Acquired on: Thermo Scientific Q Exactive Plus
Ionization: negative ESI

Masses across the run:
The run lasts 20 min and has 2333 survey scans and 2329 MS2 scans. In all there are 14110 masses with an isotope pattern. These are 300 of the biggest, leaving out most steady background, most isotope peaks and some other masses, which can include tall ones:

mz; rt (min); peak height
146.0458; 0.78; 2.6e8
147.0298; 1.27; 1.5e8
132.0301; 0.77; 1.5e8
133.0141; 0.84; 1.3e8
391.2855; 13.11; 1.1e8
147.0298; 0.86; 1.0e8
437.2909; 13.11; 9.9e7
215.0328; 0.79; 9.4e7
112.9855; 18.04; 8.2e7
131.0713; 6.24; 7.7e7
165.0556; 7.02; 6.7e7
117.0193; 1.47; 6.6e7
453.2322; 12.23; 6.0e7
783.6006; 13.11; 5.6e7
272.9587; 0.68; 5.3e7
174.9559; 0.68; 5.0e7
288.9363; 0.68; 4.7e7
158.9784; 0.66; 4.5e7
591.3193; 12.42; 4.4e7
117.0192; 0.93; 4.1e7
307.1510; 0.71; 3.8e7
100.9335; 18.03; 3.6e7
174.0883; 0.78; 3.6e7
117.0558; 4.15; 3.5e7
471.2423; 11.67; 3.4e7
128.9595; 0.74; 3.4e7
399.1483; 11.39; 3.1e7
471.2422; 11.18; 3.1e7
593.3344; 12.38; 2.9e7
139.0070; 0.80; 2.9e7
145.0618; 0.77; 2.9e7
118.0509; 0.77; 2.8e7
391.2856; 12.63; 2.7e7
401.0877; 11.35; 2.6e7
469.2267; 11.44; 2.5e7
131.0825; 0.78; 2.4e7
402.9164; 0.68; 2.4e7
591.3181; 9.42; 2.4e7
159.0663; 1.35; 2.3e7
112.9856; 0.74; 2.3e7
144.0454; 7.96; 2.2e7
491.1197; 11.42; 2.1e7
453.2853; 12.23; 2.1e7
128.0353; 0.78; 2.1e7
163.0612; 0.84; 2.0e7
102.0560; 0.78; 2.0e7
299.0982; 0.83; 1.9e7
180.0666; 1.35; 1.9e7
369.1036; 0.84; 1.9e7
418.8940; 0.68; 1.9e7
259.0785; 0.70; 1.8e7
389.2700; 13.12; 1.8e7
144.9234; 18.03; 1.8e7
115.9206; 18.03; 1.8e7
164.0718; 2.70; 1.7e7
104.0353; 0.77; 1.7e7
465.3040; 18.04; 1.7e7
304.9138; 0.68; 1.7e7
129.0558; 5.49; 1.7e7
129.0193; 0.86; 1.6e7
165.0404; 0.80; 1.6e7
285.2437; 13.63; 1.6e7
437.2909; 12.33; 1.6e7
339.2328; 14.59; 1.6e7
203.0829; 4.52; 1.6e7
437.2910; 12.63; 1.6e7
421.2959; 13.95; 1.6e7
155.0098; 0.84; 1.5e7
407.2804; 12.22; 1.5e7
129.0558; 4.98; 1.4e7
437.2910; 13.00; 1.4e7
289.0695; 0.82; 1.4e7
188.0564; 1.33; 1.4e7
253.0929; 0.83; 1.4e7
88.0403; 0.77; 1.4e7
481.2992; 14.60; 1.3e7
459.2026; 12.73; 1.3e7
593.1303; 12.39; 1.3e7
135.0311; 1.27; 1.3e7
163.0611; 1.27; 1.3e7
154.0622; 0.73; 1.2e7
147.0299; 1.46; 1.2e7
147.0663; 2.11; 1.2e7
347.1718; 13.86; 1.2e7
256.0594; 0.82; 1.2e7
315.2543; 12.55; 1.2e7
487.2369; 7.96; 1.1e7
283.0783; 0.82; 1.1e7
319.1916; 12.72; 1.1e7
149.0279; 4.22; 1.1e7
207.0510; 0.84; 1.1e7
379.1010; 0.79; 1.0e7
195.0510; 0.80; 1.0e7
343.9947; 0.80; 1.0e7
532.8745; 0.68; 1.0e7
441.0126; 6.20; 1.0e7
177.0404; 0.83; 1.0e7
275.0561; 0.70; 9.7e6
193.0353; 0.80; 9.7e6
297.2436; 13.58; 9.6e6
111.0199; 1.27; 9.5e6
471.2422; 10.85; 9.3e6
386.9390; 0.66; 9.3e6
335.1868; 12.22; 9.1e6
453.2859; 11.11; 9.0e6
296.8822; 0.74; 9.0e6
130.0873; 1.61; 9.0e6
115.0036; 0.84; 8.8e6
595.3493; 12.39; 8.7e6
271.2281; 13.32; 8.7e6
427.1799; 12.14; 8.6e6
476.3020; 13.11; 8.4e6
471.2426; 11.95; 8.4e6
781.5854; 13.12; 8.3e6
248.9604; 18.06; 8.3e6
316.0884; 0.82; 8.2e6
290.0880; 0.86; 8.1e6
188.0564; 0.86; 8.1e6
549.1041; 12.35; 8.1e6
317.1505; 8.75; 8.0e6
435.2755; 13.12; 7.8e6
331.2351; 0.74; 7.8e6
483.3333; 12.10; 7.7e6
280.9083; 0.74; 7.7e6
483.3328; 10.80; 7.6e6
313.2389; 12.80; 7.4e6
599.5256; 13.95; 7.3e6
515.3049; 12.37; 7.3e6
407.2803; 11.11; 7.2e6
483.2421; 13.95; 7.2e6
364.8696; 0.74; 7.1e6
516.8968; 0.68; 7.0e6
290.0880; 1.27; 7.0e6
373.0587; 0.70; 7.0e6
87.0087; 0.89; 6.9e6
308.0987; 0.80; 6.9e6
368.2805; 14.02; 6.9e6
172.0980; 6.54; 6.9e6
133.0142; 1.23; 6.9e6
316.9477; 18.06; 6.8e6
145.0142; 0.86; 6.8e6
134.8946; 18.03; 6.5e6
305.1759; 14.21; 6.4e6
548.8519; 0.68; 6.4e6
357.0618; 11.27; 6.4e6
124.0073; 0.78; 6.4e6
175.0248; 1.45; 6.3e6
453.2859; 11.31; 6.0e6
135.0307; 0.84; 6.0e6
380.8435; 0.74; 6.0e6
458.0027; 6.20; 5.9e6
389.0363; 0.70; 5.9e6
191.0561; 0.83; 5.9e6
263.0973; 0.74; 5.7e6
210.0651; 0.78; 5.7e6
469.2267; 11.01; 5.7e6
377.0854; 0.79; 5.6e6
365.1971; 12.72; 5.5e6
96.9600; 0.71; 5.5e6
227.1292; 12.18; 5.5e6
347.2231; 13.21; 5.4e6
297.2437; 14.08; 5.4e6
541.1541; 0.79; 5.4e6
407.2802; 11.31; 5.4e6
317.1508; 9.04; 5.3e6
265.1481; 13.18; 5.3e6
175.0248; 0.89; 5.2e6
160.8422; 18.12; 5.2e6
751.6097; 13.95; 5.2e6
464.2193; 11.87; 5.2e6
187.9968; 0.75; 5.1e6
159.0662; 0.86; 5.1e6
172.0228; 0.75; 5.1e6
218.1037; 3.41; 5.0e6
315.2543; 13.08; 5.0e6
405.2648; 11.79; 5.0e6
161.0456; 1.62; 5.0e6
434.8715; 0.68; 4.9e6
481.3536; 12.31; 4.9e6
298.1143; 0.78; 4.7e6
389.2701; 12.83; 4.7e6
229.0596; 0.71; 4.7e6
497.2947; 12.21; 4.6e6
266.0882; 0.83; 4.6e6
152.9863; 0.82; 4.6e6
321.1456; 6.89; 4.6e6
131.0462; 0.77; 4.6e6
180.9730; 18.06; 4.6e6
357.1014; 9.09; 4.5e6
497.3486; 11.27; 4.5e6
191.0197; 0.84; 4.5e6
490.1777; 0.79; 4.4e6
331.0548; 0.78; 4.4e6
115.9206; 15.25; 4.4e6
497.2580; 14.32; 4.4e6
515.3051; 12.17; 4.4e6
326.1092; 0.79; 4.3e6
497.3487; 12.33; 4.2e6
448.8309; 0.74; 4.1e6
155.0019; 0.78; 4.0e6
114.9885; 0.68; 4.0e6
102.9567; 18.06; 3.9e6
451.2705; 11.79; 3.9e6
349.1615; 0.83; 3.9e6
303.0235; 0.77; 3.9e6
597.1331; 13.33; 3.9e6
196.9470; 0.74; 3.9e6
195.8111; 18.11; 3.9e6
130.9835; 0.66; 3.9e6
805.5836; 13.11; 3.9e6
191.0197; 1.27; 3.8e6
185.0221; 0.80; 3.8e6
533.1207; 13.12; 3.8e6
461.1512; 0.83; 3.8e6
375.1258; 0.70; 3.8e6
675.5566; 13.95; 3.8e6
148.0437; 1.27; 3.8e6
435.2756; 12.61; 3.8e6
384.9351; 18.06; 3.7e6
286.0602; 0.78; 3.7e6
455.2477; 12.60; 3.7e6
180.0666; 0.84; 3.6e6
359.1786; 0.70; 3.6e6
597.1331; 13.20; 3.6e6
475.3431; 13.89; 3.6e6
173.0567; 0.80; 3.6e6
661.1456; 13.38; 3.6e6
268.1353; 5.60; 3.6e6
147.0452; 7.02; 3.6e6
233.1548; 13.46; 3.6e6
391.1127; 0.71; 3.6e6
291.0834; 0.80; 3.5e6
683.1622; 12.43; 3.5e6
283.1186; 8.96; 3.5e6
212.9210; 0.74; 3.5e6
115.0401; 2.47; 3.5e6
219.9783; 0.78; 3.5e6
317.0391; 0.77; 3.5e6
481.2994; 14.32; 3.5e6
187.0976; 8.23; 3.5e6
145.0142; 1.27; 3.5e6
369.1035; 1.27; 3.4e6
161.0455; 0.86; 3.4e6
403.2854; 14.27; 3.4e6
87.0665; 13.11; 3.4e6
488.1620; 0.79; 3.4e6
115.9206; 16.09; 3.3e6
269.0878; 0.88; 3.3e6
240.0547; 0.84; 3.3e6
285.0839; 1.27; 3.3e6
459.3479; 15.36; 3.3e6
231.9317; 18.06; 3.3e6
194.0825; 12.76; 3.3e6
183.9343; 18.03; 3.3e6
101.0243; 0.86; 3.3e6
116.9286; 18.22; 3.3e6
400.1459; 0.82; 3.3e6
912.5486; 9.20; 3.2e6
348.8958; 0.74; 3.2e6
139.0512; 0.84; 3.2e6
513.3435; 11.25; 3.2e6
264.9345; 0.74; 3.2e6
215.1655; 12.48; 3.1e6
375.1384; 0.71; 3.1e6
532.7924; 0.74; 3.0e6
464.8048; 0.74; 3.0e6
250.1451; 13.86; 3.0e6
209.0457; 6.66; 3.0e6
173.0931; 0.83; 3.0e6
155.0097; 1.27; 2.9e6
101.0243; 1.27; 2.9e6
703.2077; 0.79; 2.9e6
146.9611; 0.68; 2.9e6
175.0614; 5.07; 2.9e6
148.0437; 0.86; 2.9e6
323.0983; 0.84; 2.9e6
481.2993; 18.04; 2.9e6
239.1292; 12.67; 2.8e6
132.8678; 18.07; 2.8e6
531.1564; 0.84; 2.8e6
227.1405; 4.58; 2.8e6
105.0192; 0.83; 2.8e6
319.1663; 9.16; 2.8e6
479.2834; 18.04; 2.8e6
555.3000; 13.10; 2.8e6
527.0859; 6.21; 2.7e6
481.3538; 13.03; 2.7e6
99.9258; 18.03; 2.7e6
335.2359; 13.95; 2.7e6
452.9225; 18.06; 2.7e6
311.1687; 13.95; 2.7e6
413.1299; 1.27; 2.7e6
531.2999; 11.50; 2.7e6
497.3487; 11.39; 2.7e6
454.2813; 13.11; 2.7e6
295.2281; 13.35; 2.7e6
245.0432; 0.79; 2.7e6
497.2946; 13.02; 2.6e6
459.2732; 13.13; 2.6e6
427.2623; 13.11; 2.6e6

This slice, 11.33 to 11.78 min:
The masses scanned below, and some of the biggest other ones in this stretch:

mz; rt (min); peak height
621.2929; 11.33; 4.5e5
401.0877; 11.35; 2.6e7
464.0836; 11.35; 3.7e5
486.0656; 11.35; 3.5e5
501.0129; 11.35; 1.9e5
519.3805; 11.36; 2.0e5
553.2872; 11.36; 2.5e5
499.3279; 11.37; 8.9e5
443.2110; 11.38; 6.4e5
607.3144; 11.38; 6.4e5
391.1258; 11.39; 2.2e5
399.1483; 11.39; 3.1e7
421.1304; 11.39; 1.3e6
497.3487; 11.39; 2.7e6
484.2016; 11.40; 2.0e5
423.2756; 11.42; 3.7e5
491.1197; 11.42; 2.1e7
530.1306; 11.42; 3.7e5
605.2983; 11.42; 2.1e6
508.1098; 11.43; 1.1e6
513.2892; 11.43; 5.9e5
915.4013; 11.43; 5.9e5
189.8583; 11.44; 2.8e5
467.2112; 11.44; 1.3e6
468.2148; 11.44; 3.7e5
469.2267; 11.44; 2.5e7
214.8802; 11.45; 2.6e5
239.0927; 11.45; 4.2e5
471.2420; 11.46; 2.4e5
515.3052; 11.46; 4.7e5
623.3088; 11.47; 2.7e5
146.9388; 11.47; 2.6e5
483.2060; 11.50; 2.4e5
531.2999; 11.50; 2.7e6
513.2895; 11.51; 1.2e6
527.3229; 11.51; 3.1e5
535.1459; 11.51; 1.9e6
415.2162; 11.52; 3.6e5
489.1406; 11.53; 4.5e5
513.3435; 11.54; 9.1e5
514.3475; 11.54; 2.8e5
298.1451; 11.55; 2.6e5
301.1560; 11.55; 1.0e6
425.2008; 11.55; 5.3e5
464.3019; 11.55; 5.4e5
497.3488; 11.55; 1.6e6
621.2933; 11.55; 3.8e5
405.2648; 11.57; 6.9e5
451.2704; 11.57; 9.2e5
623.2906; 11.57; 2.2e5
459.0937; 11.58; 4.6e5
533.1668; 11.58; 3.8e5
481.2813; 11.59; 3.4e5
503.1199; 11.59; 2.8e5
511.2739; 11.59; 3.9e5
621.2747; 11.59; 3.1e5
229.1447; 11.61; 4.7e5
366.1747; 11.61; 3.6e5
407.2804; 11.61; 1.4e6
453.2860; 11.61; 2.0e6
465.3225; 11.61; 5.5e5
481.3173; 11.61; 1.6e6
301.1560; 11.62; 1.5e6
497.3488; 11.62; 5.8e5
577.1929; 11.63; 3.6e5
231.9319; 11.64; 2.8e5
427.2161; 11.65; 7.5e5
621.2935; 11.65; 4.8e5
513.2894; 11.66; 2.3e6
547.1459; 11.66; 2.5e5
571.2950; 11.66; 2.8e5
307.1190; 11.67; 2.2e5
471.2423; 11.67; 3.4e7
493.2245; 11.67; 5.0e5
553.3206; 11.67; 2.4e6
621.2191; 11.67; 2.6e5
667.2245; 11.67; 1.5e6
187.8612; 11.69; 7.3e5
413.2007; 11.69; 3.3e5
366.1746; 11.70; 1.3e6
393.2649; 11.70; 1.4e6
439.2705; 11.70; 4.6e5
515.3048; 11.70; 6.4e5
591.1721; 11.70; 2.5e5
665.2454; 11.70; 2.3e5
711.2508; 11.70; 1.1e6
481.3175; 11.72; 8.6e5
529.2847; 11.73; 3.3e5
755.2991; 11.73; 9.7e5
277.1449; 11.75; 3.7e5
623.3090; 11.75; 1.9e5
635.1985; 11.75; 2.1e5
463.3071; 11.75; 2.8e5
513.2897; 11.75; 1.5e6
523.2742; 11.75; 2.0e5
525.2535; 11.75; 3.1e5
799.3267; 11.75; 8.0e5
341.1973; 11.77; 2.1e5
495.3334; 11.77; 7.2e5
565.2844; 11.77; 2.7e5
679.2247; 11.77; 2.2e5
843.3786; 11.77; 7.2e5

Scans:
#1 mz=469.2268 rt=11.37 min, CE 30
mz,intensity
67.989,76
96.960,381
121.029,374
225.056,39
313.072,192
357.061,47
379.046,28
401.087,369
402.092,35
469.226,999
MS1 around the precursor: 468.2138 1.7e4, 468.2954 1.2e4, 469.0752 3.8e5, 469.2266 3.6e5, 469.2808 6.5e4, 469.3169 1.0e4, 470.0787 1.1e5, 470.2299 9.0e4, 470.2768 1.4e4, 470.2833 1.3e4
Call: C24H37O7S-; most likely C24H38O7S as [M-H]-. No structure assigned. Class: Steroids and steroid derivatives. A better scan would help confirm this. The spectrum may be mixed.
Fragment ions:
96.960 HO4S-
121.029 C7H5O2-
225.056 C14H9O3-
469.226 C24H37O7S- (precursor)

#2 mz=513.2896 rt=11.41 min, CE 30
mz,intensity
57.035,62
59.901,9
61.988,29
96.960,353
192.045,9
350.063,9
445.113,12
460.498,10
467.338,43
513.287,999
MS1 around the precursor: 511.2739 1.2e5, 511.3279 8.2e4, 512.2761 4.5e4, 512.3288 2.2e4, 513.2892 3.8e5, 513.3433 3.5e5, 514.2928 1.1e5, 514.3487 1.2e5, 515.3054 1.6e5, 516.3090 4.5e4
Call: C27H45O7S-; most likely C27H48O8S as [M-H-H2O]-. No structure assigned. This ion alone may not settle the call.
Fragment ions:
57.035 C3H5O-
96.960 HO4S-
513.287 C27H45O7S- (precursor)

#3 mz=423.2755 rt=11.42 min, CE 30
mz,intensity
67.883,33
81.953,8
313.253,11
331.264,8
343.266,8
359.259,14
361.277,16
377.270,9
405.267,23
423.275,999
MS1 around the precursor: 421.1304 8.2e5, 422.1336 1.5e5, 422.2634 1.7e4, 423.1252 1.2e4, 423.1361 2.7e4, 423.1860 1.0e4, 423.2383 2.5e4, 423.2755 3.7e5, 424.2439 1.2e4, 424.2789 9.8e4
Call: Ion formula C24H39O6-; adduct and structure open. A better scan would help confirm this.

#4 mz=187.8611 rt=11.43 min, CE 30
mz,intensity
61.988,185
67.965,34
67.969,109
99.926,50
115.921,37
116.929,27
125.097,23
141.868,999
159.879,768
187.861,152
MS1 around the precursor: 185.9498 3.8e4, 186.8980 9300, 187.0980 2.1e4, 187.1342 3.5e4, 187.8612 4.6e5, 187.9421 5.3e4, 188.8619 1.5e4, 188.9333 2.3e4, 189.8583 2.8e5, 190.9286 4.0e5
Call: Likely inorganic or metal-containing ion.

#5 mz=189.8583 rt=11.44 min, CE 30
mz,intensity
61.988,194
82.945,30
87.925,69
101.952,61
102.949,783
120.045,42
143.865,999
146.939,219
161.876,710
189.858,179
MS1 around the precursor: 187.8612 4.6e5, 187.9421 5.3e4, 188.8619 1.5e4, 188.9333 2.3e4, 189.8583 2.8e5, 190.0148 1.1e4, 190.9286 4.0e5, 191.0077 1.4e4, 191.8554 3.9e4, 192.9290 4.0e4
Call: Likely inorganic or metal-containing ion.

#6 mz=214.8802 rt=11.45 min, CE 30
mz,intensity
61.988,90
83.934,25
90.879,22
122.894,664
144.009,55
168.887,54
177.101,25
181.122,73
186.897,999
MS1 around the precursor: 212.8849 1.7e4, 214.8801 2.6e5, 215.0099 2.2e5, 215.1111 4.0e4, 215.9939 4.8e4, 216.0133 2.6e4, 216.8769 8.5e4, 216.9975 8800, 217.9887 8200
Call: Likely inorganic or metal-containing ion.

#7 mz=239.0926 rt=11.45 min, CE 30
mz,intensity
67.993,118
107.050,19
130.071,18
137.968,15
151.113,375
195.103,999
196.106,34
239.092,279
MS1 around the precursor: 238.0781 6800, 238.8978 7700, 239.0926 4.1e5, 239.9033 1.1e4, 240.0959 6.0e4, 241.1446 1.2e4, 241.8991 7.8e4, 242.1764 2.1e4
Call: [M-H]- of C12H16O5; best candidate, uncertain: CMPF, CCCc1oc(CCC(=O)O)c(C(=O)O)c1C.
Fragment ions:
151.113 C10H15O-
195.103 C11H15O3-
239.092 C12H15O5- (precursor)
Candidates for C12H16O5 [M-H]-, with the chance of each:
CMPF, CCCc1oc(CCC(=O)O)c(C(=O)O)c1C 0.52
2-carboxyethyl-5-furanpentanoic acid, O=C(O)CCCCc1ccc(CCC(=O)O)o1 0.08
5-(2-carboxyethyl)-3-methyl-4-propylfuran-2-carboxylic acid, CCCc1c(CCC(=O)O)oc(C(=O)O)c1C 0.04
2-(1-carboxyethyl)-4-methyl-5-propylfuran-3-carboxylic acid, CCCc1oc(C(C)C(=O)O)c(C(=O)O)c1C 0.04
something else 0.32

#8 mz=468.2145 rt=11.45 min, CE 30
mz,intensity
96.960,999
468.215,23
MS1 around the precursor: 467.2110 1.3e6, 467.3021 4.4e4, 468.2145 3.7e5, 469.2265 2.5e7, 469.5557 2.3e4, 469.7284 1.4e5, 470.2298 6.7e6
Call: C24H35O7S-; most likely C24H36O7S as [M-H]-. No structure assigned. What was isolated is the M+1 isotope of that ion.

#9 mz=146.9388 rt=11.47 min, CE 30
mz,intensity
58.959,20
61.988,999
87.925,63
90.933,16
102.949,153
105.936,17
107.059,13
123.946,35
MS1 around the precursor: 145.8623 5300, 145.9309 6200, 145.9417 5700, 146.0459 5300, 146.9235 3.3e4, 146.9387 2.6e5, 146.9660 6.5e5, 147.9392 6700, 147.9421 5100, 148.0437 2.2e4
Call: Likely inorganic or metal-containing ion. The spectrum may be mixed.

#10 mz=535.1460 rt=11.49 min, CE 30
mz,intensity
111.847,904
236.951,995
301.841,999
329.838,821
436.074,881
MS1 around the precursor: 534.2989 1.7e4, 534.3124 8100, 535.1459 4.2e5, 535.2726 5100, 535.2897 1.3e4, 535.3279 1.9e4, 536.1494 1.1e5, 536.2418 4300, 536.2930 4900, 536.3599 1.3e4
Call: Best ion formula, uncertain: C25H27O13-.

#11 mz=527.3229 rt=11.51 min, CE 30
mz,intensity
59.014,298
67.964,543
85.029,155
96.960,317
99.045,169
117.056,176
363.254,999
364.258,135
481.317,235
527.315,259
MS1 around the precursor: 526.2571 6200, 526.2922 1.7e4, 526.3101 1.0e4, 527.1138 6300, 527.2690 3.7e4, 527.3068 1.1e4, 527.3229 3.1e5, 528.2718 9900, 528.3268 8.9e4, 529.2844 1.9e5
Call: Ion formula C28H47O9-; adduct and structure open.
Fragment ions:
59.014 C2H3O2-
85.029 C4H5O2-
99.045 C5H7O2-
117.056 C5H9O3-
363.254 C22H35O4-
481.317 C27H45O7-

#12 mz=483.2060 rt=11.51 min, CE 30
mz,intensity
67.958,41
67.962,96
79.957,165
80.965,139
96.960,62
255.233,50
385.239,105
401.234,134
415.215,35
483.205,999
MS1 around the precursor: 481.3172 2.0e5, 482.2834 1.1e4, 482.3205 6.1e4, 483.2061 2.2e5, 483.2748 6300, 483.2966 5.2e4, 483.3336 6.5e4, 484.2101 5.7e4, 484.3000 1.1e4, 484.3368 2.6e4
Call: Best ion formula, uncertain: C24H35O8S-.
Fragment ions:
80.965 HO3S-
96.960 HO4S-
255.233 C16H31O2-
385.239 C24H33O4-
401.234 C24H33O5-
483.205 C24H35O8S- (precursor)

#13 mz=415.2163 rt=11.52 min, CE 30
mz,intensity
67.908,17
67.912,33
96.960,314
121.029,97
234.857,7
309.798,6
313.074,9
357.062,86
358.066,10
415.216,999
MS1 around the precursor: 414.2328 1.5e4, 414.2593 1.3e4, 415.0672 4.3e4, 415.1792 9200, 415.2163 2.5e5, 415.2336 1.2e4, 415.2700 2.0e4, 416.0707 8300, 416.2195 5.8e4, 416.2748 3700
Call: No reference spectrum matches. Formula candidates: C21H35O6S-, score 0.53. The first would be C21H36O6S as [M-H]-. Assuming C21H35O6S-: assigned product ions: 121.029 C7H5O2-, 96.960 HO4S-.

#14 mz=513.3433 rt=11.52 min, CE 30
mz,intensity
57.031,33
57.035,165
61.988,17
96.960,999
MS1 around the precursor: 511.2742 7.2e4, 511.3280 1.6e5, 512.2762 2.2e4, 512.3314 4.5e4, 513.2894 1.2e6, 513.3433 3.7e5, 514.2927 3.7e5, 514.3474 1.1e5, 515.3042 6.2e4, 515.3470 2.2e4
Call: Ion formula C28H49O8-; adduct and structure open. A better scan would help confirm this. The spectrum may be mixed.

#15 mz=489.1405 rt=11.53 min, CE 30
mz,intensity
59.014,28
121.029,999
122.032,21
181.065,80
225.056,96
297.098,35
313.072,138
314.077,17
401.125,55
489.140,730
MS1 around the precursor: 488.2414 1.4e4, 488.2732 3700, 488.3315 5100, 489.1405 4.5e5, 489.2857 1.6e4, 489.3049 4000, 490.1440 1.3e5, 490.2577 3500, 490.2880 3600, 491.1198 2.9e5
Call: Ion formula C24H25O11-; adduct and structure open.
Fragment ions:
121.029 C7H5O2-
181.065 C13H9O-
225.056 C14H9O3-
313.072 C17H13O6-
401.125 C21H21O8-
489.140 C24H25O11- (precursor)
Candidates for C24H26O11 [M-H]-, with the chance of each:
O=C(OCCO)c1ccc(C(=O)OCCOC(=O)c2ccc(C(=O)OCCOCCO)cc2)cc1 0.13
something else 0.87

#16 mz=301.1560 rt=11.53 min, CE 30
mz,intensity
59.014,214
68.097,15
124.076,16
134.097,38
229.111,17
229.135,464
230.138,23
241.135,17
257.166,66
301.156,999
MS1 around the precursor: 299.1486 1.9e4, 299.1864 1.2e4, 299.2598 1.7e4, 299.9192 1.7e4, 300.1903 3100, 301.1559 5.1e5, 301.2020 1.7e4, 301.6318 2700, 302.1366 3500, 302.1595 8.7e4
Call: C17H21N2O3-; most likely C17H22N2O3 as [M-H]-. No structure assigned.
Fragment ions:
59.014 C2H3O2-
134.097 C9H12N-
229.135 C14H17N2O-
257.166 C16H21N2O-
301.156 C17H21N2O3- (precursor)
Candidates for C17H22N2O3 [M-H]-, with the chance of each:
CCC1=C(C)C(=O)NC1=Cc1[nH]c(C)c(CCC(=O)O)c1C 0.06
CCC1=C(CC)C(=Cc2[nH]cc(CCC(=O)O)c2C)NC1=O 0.04
CCC1=C(C)C(=O)NC1=Cc1cc(C)c(CCCC(=O)O)[nH]1 0.04
something else 0.86

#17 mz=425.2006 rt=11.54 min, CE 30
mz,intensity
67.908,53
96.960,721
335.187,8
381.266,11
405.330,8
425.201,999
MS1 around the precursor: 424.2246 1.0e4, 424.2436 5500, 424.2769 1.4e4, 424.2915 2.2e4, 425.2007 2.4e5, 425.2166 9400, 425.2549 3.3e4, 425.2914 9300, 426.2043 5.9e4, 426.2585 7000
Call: Best ion formula, uncertain: C22H33O6S-.
Fragment ions:
96.960 HO4S-
425.201 C22H33O6S- (precursor)
Candidates for C22H34O6S [M-H]-, with the chance of each:
CC(OS(=O)(=O)O)C1CCC2C3CCC4CC(C(=O)O)=CCC4(C)C3CCC12C 0.14
something else 0.86

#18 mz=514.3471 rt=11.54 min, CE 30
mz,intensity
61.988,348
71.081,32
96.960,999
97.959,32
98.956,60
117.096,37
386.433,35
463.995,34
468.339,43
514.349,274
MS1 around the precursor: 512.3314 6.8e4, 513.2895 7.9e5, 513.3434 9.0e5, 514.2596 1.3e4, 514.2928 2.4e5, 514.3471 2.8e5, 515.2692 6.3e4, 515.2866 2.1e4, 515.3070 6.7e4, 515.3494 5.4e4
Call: Ion formula C28H49O8-; adduct and structure open. What was isolated is the M+1 isotope of that ion.

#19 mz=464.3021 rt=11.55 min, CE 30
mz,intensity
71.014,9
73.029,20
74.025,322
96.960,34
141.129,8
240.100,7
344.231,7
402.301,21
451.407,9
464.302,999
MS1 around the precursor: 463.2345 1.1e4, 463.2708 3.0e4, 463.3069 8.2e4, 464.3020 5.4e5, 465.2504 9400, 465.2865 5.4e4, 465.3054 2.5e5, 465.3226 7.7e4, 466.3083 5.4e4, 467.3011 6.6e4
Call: glycocholic acid, CC(CCC(=O)NCC(=O)O)C1CCC2C3C(O)CC4CC(O)CCC4(C)C3CC(O)C12C or a close isomer (C26H43NO6, [M-H]-).
Fragment ions:
73.029 C3H5O2-
74.025 C2H4NO2-
402.301 C25H40NO3-
464.302 C26H42NO6- (precursor)
Candidates for C26H43NO6 [M-H]-, with the chance of each:
glycocholic acid, CC(CCC(=O)NCC(=O)O)C1CCC2C3C(O)CC4CC(O)CCC4(C)C3CC(O)C12C 0.14
glycohyocholic acid, CC(CCC(=O)NCC(=O)O)C1CCC2C3C(O)C(O)C4CC(O)CCC4(C)C3CCC12C 0.09
CC(CCC(=O)NCC(=O)O)C1CCC2C3CC(O)C4CC(O)CCC4(C)C3CC(O)C12C 0.07
CC(CCC(=O)NCC(=O)O)C1CCC2C3(O)CCC4CC(O)CCC4(C)C3CC(O)C12C 0.06
CC(CCC(=O)NCC(=O)O)C1CCC2C3CC(O)C4(O)CC(O)CCC4(C)C3CCC12C 0.05
something else 0.59

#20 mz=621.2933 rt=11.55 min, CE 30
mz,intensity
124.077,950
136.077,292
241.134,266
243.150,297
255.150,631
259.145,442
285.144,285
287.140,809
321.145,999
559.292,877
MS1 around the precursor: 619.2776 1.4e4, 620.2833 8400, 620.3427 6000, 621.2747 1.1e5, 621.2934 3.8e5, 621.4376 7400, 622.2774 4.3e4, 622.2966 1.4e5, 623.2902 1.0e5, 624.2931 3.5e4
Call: C33H41N4O8-; most likely C33H42N4O8 as [M-H]-. No structure assigned.
Fragment ions:
124.077 C7H10NO-
136.077 C8H10NO-
241.134 C15H17N2O-
243.150 C15H19N2O-
255.150 C16H19N2O-
259.145 C15H19N2O2-
287.140 C16H19N2O3-
321.145 C16H21N2O5-
559.292 C32H39N4O5-

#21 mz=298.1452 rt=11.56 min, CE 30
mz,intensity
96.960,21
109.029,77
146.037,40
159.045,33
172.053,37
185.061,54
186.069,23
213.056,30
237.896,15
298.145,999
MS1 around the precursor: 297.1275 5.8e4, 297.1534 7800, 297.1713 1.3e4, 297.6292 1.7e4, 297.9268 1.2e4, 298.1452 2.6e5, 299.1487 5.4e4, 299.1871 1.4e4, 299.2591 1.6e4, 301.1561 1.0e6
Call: [M-H]- of C18H21NO3; best candidate, uncertain: O=C(C=CC=CC=Cc1ccc(O)c(O)c1)N1CCCCC1.
Fragment ions:
109.029 C6H5O2-
146.037 C9H6O2-•
159.045 C10H7O2-
172.053 C11H8O2-•
185.061 C12H9O2-
186.069 C12H10O2-•
213.056 C13H9O3-
298.145 C18H20NO3- (precursor)
Candidates for C18H21NO3 [M-H]-, with the chance of each:
O=C(C=CC=CC=Cc1ccc(O)c(O)c1)N1CCCCC1 0.52
something else 0.48

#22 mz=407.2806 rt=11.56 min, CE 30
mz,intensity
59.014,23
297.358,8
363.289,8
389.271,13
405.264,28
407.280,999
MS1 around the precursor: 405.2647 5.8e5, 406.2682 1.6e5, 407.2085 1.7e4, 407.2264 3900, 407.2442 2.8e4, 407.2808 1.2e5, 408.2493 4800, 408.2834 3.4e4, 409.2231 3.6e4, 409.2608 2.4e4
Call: Ion formula C24H39O5-; adduct and structure open.

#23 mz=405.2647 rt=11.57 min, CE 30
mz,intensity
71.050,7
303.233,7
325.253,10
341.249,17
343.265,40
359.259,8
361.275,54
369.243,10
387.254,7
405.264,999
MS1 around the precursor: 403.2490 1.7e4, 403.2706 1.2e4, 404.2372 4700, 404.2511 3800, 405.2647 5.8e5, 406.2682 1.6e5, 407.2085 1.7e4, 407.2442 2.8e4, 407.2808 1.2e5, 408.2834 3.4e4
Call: Ion formula C24H37O5-; adduct and structure open.
Fragment ions:
71.050 C4H7O-
303.233 C20H31O2-
325.253 C23H33O-
341.249 C23H33O2-
343.265 C23H35O2-
359.259 C23H35O3-
361.275 C23H37O3-
369.243 C24H33O3-
387.254 C24H35O4-
405.264 C24H37O5- (precursor)

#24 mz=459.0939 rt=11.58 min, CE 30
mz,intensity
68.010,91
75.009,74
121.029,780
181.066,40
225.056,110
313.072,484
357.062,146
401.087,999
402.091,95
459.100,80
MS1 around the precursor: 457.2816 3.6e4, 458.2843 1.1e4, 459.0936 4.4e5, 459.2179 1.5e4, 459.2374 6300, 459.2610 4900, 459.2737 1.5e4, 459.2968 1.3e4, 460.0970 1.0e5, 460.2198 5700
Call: C22H19O11-; most likely C22H20O11 as [M-H]-. No structure assigned.
Fragment ions:
75.009 C2H3O3-
121.029 C7H5O2-
225.056 C14H9O3-
313.072 C17H13O6-
357.062 C18H13O8-
401.087 C20H17O9-

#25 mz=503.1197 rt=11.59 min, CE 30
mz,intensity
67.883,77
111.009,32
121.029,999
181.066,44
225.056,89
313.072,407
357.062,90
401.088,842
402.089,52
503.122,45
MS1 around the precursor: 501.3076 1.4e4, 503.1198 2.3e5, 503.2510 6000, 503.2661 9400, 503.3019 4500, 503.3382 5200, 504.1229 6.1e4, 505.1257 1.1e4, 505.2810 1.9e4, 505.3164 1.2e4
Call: Ion formula C24H23O12-; adduct and structure open.
Fragment ions:
121.029 C7H5O2-
181.066 C13H9O-
225.056 C14H9O3-
313.072 C17H13O6-
357.062 C18H13O8-
401.088 C20H17O9-
503.122 C24H23O12- (precursor)

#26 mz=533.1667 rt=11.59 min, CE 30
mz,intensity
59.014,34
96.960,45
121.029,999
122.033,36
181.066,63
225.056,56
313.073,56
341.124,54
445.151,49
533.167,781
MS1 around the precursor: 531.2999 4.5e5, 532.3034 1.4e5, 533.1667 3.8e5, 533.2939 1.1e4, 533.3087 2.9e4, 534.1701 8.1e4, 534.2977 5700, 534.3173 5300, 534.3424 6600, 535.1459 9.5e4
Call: Ion formula C26H29O12-; adduct and structure open.
Fragment ions:
121.029 C7H5O2-
181.066 C13H9O-
225.056 C14H9O3-
341.124 C16H21O8-
445.151 C23H25O9-
533.167 C26H29O12- (precursor)

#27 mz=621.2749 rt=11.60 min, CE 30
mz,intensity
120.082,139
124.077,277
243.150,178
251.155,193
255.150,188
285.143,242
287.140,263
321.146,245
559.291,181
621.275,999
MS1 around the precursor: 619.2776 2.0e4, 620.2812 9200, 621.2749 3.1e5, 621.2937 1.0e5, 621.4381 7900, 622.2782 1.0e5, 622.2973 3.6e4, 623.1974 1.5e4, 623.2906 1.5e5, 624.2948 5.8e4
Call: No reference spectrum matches. No formula scored well.

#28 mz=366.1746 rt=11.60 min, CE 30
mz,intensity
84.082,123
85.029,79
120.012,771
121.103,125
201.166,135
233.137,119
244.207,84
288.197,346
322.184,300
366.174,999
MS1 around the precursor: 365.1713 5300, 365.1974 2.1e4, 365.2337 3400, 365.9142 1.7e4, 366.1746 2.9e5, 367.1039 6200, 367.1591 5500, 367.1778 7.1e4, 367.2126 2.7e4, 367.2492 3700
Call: C19H28NO4S-; most likely C19H29NO4S as [M-H]-. No structure assigned.
Fragment ions:
84.082 C5H10N-
85.029 C4H5O2-
120.012 C3H6NO2S-
121.103 C9H13-
201.166 C15H21-
233.137 C15H21S-
244.207 C17H26N-
288.197 C18H26NO2-
322.184 C18H28NO2S-
366.174 C19H28NO4S- (precursor)

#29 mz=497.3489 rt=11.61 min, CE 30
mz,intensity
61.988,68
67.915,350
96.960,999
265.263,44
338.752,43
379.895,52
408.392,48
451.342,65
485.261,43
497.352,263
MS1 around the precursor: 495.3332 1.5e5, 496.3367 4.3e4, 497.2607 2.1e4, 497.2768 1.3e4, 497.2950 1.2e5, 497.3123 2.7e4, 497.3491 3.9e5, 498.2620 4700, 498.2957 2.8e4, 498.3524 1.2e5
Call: Best ion formula, uncertain: C28H49O7-. A better scan would help confirm this.

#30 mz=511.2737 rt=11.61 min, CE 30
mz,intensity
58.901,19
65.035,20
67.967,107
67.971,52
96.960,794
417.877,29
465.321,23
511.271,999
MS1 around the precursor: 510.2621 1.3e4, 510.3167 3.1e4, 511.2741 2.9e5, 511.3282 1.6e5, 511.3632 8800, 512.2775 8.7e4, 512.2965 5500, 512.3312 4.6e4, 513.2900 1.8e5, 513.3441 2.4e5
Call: C27H43O7S-; most likely C27H44O7S as [M-H]-. No structure assigned.
Fragment ions:
96.960 HO4S-
511.271 C27H43O7S- (precursor)
Candidates for C27H44O7S [M-H]-, with the chance of each:
eurysterol B sulfonic acid, CC(C)CC=CC(C)C1CCC2C1(C)CCC1C23CC(O)C2(O)CC(OS(=O)(=O)O)CCC12CO3 0.42
CC(C)C(O)C(=O)CC(C)C1CCC2C3CC(O)C4CC(OS(=O)(=O)O)CCC4(C)C3=CCC12C 0.11
CC(C)CC(=O)CC(C)(O)C1CCC2C3CC(O)C4CC(OS(=O)(=O)O)CCC4(C)C3=CCC21C 0.07
something else 0.40

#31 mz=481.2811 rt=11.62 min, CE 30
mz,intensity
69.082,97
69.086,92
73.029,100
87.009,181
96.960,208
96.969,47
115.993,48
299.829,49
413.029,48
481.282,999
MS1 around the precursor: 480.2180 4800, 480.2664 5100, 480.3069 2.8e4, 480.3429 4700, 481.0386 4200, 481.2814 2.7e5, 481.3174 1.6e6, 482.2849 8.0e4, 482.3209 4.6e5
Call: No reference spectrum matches. No formula scored well. The spectrum may be mixed.

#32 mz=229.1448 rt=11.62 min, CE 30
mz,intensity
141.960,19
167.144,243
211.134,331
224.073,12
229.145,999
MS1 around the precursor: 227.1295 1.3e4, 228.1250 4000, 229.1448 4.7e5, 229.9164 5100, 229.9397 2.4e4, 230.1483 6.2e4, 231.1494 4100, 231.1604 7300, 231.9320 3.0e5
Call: C12H21O4-; most likely C12H22O4 as [M-H]-. No structure assigned.
Fragment ions:
167.144 C11H19O-
211.134 C12H19O3-
229.145 C12H21O4- (precursor)
Candidates for C12H22O4 [M-H]-, with the chance of each:
Dodecanedioic acid, O=C(O)CCCCCCCCCCC(=O)O 0.16
something else 0.84

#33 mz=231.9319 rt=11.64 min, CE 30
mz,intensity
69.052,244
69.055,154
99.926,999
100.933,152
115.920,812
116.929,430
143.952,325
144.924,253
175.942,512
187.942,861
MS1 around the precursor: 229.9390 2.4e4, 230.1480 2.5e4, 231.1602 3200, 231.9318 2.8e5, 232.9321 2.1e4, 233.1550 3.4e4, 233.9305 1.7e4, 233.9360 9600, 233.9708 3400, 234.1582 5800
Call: Likely inorganic or metal-containing ion.

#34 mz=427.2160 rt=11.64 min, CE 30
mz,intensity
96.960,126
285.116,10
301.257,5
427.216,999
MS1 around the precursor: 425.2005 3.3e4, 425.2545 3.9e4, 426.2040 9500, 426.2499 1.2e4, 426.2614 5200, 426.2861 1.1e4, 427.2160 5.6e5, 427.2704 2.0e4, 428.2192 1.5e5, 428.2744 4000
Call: C22H35O6S-; most likely C22H36O6S as [M-H]-. No structure assigned. A better scan would help confirm this.
Fragment ions:
96.960 HO4S-
285.116 C14H21O4S-
427.216 C22H35O6S- (precursor)

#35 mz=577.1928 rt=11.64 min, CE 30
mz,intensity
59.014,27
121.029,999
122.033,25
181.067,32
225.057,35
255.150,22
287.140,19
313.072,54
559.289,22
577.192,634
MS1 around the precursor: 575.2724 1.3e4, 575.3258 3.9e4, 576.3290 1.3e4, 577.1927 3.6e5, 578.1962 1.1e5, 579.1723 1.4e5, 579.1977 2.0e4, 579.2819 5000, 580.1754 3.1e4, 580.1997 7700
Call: Best ion formula, uncertain: C28H33O13-.
Fragment ions:
121.029 C7H5O2-
313.072 C17H13O6-
577.192 C28H33O13- (precursor)

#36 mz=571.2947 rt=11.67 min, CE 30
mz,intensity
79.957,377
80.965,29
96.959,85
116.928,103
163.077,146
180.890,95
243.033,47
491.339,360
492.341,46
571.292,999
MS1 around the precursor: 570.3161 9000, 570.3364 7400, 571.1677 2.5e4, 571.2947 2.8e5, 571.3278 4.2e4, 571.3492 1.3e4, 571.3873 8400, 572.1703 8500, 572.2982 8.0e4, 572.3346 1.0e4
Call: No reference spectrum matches. Formula candidates: C29H47O9S-, score 0.69. The first would be C29H48O9S as [M-H]-. Assuming C29H47O9S-: fragment formulas: 491.339 C29H47O6-, 243.033 C10H11O5S-, 163.077 C10H11O2-, 96.959 HO4S-, 80.965 HO3S-. Mass differences fit SO3 to 491.339.

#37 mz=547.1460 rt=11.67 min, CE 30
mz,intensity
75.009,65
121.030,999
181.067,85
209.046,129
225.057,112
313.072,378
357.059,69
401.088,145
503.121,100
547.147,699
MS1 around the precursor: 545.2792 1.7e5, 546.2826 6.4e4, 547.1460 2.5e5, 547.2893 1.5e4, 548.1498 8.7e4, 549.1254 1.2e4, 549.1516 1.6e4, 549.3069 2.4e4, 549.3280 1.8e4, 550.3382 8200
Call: C26H27O13-; most likely C26H28O13 as [M-H]-. No structure assigned.
Fragment ions:
75.009 C2H3O3-
121.030 C7H5O2-
181.067 C13H9O-
209.046 C10H9O5-
313.072 C17H13O6-
401.088 C20H17O9-
503.121 C24H23O12-
547.147 C26H27O13- (precursor)

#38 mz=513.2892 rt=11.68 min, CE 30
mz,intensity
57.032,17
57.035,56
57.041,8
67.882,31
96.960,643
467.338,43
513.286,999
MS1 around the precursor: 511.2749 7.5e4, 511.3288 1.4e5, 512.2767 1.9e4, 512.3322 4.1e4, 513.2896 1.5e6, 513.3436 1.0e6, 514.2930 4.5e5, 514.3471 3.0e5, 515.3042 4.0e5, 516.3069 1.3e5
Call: C27H45O7S-; most likely C27H46O7S as [M-H]-. No structure assigned.
Fragment ions:
57.035 C3H5O-
96.960 HO4S-
513.286 C27H45O7S- (precursor)
Candidates for C27H46O7S [M-H]-, with the chance of each:
eurysterol A sulfonic acid, CC(C)CCCC(C)C1CCC2C1(C)CCC1C23CC(O)C2(O)CC(OS(=O)(=O)O)CCC12CO3 0.11
CC(C)CCCC(C)C1CCC2C3=CC(OS(=O)(=O)O)C4(O)CC(O)CCC4(C)C3(O)CCC21C 0.11
CC(C)CC(O)CC(C)C1CCC2C3CC4OC45C(O)C(OS(=O)(=O)O)CCC5(C)C3CCC12C 0.05
CC(CC=CC(C)C1CCC2C1(C)CCC1C3(C)CCC(O)CC3CC(O)C12O)COS(=O)(=O)O 0.04
something else 0.69

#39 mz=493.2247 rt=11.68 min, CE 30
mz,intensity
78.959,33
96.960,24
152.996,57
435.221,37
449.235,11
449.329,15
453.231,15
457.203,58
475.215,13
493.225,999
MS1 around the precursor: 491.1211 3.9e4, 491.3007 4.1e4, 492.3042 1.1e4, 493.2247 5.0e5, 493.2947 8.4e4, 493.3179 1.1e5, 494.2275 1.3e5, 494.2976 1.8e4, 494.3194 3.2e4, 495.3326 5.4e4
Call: Best ion formula, uncertain: C24H38NaO7S-. This ion alone may not settle the call.
Fragment ions:
96.960 HO4S-
435.221 C24H35O5S-
449.235 C23H38NaO5S-
453.231 C24H37O6S-
475.215 C24H36NaO6S-
493.225 C24H38NaO7S- (precursor)

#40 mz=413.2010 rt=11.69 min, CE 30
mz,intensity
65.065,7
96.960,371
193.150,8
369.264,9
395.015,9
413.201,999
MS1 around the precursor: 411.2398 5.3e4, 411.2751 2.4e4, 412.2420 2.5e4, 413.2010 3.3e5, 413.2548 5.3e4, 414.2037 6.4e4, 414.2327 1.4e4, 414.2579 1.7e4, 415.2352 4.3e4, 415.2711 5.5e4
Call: Best ion formula, uncertain: C21H33O6S-. This ion alone may not settle the call.
Fragment ions:
96.960 HO4S-
413.201 C21H33O6S- (precursor)

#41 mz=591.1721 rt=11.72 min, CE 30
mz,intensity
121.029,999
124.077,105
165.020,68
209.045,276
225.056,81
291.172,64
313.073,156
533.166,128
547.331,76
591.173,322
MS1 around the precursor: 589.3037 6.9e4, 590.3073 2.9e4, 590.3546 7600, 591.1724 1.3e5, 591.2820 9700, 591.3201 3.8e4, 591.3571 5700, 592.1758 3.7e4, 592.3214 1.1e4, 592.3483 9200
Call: C28H31O14-; most likely C28H32O14 as [M-H]-. No structure assigned.
Fragment ions:
121.029 C7H5O2-
165.020 C8H5O4-
209.045 C10H9O5-
225.056 C14H9O3-
533.166 C26H29O12-
591.173 C28H31O14- (precursor)

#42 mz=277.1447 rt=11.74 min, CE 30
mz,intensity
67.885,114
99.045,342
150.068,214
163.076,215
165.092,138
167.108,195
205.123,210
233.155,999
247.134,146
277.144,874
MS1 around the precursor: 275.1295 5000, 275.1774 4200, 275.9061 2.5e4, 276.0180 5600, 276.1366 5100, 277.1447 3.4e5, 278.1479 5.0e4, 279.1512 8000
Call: [M-H]- of C16H22O4. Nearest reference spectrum alpha-Cehc, Cc1c(C)c2c(c(C)c1O)CCC(C)(CCC(=O)O)O2; the fit is partial, so an isomer is as likely.
Fragment ions:
99.045 C5H7O2-
150.068 C9H10O2-•
165.092 C10H13O2-
167.108 C10H15O2-
205.123 C13H17O2-
233.155 C15H21O2-
247.134 C15H19O3-
277.144 C16H21O4- (precursor)

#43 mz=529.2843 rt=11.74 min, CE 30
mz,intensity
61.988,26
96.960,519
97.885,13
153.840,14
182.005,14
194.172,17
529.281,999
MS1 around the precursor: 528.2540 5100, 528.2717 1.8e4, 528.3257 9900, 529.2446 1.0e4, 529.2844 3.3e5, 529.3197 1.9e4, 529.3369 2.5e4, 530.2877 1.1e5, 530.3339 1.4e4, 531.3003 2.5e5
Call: Best ion formula, uncertain: C27H45O8S-. This ion alone may not settle the call.
Fragment ions:
96.960 HO4S-
529.281 C27H45O8S- (precursor)

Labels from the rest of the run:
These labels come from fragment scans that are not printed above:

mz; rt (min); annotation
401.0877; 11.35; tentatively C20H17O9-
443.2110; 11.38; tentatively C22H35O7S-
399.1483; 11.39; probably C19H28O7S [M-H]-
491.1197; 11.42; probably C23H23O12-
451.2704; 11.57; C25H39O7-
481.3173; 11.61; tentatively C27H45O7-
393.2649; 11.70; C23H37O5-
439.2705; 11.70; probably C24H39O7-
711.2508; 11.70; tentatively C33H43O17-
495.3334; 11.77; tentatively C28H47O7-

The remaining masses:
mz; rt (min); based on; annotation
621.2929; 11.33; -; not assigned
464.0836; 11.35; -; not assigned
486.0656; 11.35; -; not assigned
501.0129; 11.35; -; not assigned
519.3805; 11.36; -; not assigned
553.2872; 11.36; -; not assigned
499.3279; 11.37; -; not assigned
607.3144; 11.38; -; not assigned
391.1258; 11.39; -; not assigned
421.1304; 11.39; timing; probably [M+Na-2H]- of the molecule that gives 399.1483 (C19H28O7S)
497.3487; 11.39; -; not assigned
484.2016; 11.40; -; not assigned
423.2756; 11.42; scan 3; probably C24H39O6-
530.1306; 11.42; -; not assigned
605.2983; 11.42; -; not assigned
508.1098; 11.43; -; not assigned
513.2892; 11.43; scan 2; probably C27H48O8S [M-H-H2O]-
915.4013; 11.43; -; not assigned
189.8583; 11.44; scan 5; probably an inorganic or metal-containing ion
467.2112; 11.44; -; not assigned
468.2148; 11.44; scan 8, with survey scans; probably an isotope peak of 467.2112
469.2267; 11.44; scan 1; probably C24H38O7S [M-H]- (the spectrum may be mixed)
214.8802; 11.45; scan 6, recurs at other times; probably an inorganic or metal-containing ion (perhaps background, or a peak's tail)
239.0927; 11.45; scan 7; tentatively CMPF, C12H16O5 [M-H]-
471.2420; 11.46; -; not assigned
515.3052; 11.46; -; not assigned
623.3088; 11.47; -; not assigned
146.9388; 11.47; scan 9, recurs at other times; probably an inorganic or metal-containing ion (perhaps background, or a peak's tail)
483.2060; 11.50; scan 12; tentatively C24H35O8S-
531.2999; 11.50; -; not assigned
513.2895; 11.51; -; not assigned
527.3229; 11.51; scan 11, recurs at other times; C28H47O9- (perhaps background, or a peak's tail)
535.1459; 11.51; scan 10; tentatively C25H27O13-
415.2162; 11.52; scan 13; not assigned
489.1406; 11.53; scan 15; C24H25O11-
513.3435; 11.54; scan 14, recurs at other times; probably C28H49O8- (the spectrum may be mixed) (perhaps background, or a peak's tail)
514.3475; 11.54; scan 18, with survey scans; probably an isotope peak of 513.3435
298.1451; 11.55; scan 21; tentatively O=C(C=CC=CC=Cc1ccc(O)c(O)c1)N1CCCCC1, C18H21NO3 [M-H]-
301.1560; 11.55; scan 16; probably C17H22N2O3 [M-H]-
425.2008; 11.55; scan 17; tentatively C22H33O6S-
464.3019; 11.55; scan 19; glycocholic acid or an isomer, C26H43NO6 [M-H]-
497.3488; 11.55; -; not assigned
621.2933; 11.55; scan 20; probably C33H42N4O8 [M-H]-
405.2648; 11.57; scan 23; C24H37O5-
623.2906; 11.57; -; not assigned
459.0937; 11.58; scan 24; probably C22H20O11 [M-H]-
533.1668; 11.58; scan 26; C26H29O12-
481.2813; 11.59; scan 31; not assigned
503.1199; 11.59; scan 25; C24H23O12-
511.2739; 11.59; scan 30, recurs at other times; probably C27H44O7S [M-H]- (perhaps background, or a peak's tail)
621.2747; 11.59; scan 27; not assigned
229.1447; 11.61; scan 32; probably C12H22O4 [M-H]-
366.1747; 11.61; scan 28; probably C19H29NO4S [M-H]-
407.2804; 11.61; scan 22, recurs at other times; probably C24H39O5- (perhaps background, or a peak's tail)
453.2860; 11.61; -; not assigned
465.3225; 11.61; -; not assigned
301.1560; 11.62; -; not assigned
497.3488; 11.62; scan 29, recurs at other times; tentatively C28H49O7- (perhaps background, or a peak's tail)
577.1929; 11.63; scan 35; tentatively C28H33O13-
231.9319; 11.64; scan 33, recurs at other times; probably an inorganic or metal-containing ion (perhaps background, or a peak's tail)
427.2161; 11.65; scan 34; probably C22H36O6S [M-H]-
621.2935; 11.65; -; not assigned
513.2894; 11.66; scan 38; probably C27H46O7S [M-H]-
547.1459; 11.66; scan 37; probably C26H28O13 [M-H]-
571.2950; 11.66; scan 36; not assigned
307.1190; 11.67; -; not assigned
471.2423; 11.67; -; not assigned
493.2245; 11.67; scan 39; tentatively C24H38NaO7S-
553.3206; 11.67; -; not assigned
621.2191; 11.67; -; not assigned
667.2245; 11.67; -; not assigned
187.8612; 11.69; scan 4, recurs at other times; probably an inorganic or metal-containing ion (perhaps background, or a peak's tail)
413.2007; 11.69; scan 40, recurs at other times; tentatively C21H33O6S- (perhaps background, or a peak's tail)
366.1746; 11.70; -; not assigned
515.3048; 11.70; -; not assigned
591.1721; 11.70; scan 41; probably C28H32O14 [M-H]-
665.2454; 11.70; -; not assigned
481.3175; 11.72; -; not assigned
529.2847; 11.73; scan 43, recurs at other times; tentatively C27H45O8S- (perhaps background, or a peak's tail)
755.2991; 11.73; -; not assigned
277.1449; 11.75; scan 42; tentatively alpha-Cehc or an isomer, C16H22O4 [M-H]-
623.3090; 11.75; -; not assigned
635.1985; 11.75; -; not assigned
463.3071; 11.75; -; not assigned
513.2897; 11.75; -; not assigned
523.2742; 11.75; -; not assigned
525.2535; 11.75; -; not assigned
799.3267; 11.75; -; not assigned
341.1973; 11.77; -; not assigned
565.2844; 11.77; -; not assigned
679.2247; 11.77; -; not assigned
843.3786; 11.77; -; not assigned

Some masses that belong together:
- At 11.39 min, 2 masses probably come from one molecule, C19H28O7S: 399.1483 [M-H]- and 421.1304 [M+Na-2H]-.